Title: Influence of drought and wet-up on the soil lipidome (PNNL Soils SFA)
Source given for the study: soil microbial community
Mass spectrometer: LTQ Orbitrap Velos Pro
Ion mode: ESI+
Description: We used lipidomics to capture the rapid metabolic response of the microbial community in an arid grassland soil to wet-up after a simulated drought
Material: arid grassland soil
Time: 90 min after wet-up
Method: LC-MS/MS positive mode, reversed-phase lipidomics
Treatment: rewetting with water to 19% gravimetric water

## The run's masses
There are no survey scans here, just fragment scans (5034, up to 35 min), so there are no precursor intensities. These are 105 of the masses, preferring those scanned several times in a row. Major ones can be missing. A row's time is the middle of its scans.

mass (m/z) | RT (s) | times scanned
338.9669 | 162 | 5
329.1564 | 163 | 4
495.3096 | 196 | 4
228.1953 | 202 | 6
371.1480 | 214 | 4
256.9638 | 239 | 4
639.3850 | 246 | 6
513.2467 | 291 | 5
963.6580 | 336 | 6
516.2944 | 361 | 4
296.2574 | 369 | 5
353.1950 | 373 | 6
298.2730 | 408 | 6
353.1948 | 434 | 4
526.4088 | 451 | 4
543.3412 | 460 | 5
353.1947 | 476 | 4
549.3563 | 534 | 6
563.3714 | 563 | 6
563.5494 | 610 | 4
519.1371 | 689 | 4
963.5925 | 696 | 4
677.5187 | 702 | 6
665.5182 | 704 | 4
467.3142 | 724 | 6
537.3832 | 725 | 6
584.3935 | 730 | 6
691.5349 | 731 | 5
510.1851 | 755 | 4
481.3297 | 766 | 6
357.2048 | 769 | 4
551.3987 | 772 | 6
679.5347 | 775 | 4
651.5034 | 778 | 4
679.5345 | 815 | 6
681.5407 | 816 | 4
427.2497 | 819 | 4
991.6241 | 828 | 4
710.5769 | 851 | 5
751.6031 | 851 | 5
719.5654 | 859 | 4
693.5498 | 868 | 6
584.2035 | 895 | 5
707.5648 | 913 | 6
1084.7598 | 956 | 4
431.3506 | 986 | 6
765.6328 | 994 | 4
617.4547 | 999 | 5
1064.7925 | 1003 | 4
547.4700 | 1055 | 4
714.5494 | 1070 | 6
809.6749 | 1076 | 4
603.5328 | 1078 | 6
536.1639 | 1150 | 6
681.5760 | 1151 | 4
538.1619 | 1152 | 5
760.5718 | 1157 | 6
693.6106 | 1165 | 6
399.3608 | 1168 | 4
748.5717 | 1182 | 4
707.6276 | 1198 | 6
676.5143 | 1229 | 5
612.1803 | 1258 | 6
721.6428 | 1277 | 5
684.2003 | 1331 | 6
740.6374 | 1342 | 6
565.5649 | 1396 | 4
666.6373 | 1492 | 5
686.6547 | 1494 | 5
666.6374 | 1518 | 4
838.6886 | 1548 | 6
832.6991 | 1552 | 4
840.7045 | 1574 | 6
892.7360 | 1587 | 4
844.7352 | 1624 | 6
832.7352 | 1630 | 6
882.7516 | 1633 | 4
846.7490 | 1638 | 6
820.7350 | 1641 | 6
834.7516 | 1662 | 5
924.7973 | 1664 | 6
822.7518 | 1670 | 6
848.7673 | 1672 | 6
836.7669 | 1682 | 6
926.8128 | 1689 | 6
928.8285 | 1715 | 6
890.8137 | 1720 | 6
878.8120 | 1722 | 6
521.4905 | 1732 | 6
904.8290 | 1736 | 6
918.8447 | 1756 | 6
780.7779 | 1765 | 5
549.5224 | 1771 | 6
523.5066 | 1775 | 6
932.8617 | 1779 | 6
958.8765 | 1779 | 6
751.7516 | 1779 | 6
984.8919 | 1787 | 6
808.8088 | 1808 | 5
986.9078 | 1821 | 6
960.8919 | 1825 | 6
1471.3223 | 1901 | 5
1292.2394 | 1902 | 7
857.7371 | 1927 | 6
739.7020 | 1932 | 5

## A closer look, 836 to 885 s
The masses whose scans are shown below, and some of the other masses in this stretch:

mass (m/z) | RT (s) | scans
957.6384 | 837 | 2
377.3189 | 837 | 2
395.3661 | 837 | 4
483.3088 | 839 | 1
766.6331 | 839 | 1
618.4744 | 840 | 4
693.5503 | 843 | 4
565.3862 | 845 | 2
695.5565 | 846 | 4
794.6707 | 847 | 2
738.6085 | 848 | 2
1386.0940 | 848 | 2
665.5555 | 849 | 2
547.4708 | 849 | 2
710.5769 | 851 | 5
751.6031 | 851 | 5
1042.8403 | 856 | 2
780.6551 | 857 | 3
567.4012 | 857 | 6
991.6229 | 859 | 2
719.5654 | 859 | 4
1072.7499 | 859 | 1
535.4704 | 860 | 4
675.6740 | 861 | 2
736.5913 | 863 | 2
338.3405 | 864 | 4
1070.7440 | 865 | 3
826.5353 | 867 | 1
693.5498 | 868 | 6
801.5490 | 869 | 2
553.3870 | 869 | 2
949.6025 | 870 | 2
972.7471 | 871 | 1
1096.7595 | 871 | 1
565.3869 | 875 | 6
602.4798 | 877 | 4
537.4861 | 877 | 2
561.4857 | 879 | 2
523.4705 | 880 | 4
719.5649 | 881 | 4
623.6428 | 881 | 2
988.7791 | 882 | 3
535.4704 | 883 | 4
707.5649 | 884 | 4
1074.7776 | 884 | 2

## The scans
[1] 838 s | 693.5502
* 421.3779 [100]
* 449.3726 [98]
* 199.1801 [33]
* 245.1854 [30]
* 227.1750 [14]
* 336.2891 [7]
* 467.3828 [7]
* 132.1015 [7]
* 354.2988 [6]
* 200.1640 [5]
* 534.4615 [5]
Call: By mass alone: 132.1015 C6H14NO2+. Tentative formulas, best first: C37H78N2O7P+, score 0.29.

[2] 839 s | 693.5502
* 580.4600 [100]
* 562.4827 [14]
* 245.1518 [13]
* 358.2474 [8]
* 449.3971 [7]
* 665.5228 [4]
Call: Tentative formulas, best first: C37H78N2O7P+, score 0.19.

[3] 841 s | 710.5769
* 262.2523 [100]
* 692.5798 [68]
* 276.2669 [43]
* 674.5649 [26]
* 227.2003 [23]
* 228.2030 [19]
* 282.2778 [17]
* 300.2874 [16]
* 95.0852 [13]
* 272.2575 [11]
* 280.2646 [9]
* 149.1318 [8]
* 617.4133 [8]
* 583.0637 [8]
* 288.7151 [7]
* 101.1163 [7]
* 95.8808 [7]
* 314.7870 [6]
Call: By mass alone: 149.1318 C11H17+, 95.0852 C7H11+.

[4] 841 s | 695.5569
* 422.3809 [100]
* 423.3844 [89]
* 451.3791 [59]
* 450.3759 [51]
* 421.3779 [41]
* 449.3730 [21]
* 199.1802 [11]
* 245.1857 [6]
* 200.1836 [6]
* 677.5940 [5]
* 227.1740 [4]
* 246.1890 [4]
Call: Reads as inorganic or metal-containing ion. This scan alone may not settle the call.

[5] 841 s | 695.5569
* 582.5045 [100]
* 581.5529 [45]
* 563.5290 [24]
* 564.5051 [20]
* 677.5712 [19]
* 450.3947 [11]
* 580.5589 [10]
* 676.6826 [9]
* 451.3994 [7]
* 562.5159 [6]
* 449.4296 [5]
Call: Reads as inorganic or metal-containing ion.

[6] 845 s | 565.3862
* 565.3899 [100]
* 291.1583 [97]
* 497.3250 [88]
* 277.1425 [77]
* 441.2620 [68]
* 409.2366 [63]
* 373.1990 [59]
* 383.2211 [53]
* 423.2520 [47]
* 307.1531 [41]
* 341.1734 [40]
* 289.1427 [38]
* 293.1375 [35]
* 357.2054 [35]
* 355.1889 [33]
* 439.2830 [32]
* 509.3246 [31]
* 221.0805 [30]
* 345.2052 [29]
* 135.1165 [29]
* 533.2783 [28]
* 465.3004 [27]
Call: Ion C36H53O5+, likely [M+H]+ of C36H52O5; structure open. Class: Prenol lipids.
Fragment ions:
  m/z 135.1165 C10H15+
  m/z 221.0805 C12H13O4+
  m/z 277.1425 C16H21O4+
  m/z 289.1427 C17H21O4+
  m/z 291.1583 C17H23O4+
  m/z 293.1375 C16H21O5+
  m/z 307.1531 C17H23O5+
  m/z 341.1734 C21H25O4+
  m/z 345.2052 C21H29O4+
  m/z 355.1889 C22H27O4+
  m/z 357.2054 C22H29O4+
  m/z 373.1990 C22H29O5+
  m/z 383.2211 C24H31O4+
  m/z 409.2366 C26H33O4+
  m/z 423.2520 C27H35O4+
  m/z 439.2830 C28H39O4+
  m/z 441.2620 C27H37O5+
  m/z 465.3004 C30H41O4+
  m/z 497.3250 C31H45O5+ (C5H8 lost)
  m/z 509.3246 C32H45O5+ (C4H8 lost)
  m/z 565.3899 C36H53O5+ (precursor)

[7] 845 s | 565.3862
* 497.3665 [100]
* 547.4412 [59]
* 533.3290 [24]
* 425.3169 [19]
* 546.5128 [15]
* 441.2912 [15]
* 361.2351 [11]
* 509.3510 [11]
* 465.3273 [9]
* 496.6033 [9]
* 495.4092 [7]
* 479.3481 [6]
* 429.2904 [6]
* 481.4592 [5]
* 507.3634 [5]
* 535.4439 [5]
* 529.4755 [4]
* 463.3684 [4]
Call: Ion formula C36H53O5+; adduct and structure open. This scan alone may not settle the call.

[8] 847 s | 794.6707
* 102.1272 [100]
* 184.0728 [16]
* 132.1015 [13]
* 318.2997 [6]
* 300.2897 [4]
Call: By mass alone: 132.1015 C6H14NO2+, 102.1272 C6H16N+.

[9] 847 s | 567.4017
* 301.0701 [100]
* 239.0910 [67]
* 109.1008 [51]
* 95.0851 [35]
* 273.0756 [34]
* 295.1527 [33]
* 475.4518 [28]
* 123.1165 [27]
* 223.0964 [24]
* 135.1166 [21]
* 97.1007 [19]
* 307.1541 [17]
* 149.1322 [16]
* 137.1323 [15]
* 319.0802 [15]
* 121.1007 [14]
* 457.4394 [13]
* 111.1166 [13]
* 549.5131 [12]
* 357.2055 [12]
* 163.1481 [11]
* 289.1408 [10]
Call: Ion formula C36H55O5+; adduct and structure open. Class: Prenol lipids. This scan alone may not settle the call.
Fragment ions:
  m/z 95.0851 C7H11+
  m/z 97.1007 C7H13+
  m/z 109.1008 C8H13+
  m/z 111.1166 C8H15+
  m/z 121.1007 C9H13+
  m/z 123.1165 C9H15+
  m/z 135.1166 C10H15+
  m/z 137.1323 C10H17+
  m/z 149.1322 C11H17+
  m/z 163.1481 C12H19+
  m/z 223.0964 C12H15O4+
  m/z 239.0910 C12H15O5+
  m/z 273.0756 C15H13O5+
  m/z 295.1527 C16H23O5+
  m/z 307.1541 C17H23O5+
  m/z 357.2055 C22H29O4+

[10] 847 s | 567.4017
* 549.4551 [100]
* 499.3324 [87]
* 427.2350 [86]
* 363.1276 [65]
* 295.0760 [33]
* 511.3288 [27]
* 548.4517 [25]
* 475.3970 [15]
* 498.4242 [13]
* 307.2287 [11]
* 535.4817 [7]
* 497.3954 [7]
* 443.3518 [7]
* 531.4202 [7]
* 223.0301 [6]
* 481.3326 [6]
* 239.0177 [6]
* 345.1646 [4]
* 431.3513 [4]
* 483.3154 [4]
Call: Tentative composition C36H55O5+. This scan alone may not settle the call. Much of the strong signal is not assigned to this ion.

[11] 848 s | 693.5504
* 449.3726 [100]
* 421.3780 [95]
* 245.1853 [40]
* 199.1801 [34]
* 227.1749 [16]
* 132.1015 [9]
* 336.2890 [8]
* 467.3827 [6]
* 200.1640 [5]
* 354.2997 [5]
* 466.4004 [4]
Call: By mass alone: 132.1015 C6H14NO2+. Tentative formulas, best first: C37H78N2O7P+, score 0.19.

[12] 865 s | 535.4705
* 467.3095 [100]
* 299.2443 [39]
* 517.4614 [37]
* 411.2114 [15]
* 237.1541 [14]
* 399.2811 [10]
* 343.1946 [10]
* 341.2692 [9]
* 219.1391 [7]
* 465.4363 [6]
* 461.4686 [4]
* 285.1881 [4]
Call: Tentative composition C34H63O4+. Much of the strong signal is not assigned to this ion.

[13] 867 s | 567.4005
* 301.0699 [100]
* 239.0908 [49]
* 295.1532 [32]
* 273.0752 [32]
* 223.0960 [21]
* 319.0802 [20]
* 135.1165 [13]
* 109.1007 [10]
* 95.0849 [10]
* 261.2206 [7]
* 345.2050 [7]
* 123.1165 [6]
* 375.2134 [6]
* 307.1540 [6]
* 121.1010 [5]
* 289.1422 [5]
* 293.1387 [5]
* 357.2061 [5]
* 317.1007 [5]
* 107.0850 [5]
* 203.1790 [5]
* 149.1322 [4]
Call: By mass alone: 135.1165 C10H15+, 123.1165 C9H15+, 121.1010 C9H13+, 109.1007 C8H13+, 95.0849 C7H11+.

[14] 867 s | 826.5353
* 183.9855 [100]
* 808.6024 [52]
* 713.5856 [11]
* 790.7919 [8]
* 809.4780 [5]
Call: Tentative composition C48H77NO8P+. This scan alone may not settle the call. Much of the strong signal is not assigned to this ion.

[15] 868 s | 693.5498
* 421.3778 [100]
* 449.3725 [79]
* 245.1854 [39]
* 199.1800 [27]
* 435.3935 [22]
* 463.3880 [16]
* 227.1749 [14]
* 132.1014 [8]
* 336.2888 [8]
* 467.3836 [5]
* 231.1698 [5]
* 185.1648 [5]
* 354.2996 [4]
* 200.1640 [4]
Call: By mass alone: 132.1014 C6H14NO2+. Tentative formulas, best first: C37H78N2O7P+, score 0.09.

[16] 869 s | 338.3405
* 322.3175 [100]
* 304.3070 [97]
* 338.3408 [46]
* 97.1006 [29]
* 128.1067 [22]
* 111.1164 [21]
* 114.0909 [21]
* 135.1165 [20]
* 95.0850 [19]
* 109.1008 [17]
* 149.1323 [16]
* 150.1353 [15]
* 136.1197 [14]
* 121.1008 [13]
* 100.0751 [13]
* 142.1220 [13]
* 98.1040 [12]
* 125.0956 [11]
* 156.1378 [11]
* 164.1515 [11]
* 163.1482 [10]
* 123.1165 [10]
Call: Ion formula C22H44NO+; adduct and structure open.

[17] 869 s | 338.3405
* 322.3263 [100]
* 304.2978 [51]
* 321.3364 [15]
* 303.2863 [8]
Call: Tentative composition C22H44NO+. Much of the strong signal is not assigned to this ion.

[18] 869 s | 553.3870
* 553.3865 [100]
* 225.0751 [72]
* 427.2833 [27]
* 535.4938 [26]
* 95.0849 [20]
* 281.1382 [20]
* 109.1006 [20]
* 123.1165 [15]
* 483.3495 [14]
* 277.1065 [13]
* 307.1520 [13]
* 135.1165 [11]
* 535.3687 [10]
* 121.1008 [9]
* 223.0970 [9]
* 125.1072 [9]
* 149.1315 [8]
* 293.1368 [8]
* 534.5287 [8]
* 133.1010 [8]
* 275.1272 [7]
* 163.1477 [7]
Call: Ion C35H53O5+, likely [M+H]+ of C35H52O5; structure open.
Fragment ions:
  m/z 95.0849 C7H11+
  m/z 109.1006 C8H13+
  m/z 121.1008 C9H13+
  m/z 123.1165 C9H15+
  m/z 133.1010 C10H13+
  m/z 135.1165 C10H15+
  m/z 149.1315 C11H17+
  m/z 163.1477 C12H19+
  m/z 225.0751 C11H13O5+
  m/z 275.1272 C16H19O4+
  m/z 277.1065 C15H17O5+
  m/z 281.1382 C15H21O5+
  m/z 293.1368 C16H21O5+
  m/z 307.1520 C17H23O5+
  m/z 427.2833 C27H39O4+
  m/z 553.3865 C35H53O5+ (precursor)

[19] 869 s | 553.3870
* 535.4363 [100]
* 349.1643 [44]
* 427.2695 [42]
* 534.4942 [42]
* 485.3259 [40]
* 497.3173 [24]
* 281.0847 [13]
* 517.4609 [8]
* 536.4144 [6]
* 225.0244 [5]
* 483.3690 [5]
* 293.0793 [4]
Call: Tentative composition C35H53O5+. This scan alone may not settle the call. Much of the strong signal is not assigned to this ion.

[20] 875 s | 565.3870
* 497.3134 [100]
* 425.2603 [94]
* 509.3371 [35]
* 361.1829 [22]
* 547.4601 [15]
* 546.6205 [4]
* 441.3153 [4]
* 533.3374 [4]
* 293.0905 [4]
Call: Tentative composition C36H53O5+. This scan alone may not settle the call. Much of the strong signal is not assigned to this ion.

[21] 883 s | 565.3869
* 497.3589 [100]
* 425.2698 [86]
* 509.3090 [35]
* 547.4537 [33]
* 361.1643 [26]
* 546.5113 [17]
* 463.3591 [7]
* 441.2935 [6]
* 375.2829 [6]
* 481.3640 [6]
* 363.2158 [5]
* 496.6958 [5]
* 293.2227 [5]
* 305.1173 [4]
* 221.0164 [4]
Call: Tentative composition C36H53O5+. This scan alone may not settle the call.

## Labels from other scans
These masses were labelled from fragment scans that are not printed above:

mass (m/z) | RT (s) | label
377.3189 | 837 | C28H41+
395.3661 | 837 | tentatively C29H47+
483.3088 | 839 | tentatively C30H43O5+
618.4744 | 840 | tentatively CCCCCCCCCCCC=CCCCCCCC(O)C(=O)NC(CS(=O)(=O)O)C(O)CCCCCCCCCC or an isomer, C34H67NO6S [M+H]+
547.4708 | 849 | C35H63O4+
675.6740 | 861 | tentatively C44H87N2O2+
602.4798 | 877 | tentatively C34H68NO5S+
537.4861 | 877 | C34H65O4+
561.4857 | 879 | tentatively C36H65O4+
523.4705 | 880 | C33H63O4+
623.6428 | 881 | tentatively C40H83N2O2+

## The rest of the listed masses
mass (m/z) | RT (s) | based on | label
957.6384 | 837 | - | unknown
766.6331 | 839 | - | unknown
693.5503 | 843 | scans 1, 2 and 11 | unknown
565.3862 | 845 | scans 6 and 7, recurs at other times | probably C36H52O5 [M+H]+ (perhaps background, or a peak's tail)
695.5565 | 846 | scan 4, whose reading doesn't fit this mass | unknown
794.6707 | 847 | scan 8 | unknown
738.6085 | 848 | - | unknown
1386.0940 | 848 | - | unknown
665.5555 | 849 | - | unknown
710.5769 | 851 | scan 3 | unknown
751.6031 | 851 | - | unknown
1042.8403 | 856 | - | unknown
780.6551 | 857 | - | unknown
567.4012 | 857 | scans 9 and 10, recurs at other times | probably C36H55O5+ (perhaps background, or a peak's tail)
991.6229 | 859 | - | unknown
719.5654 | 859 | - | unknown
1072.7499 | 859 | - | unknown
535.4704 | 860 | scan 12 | tentatively C34H63O4+ (the spectrum may be mixed)
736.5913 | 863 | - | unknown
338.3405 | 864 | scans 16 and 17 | probably C22H44NO+
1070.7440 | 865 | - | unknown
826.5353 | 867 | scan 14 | tentatively C48H77NO8P+ (the spectrum may be mixed)
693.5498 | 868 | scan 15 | unknown
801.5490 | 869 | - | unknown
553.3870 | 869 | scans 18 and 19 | probably C35H52O5 [M+H]+
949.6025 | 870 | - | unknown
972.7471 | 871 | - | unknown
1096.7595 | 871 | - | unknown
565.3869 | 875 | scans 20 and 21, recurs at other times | tentatively C36H53O5+ (the spectrum may be mixed) (perhaps background, or a peak's tail)
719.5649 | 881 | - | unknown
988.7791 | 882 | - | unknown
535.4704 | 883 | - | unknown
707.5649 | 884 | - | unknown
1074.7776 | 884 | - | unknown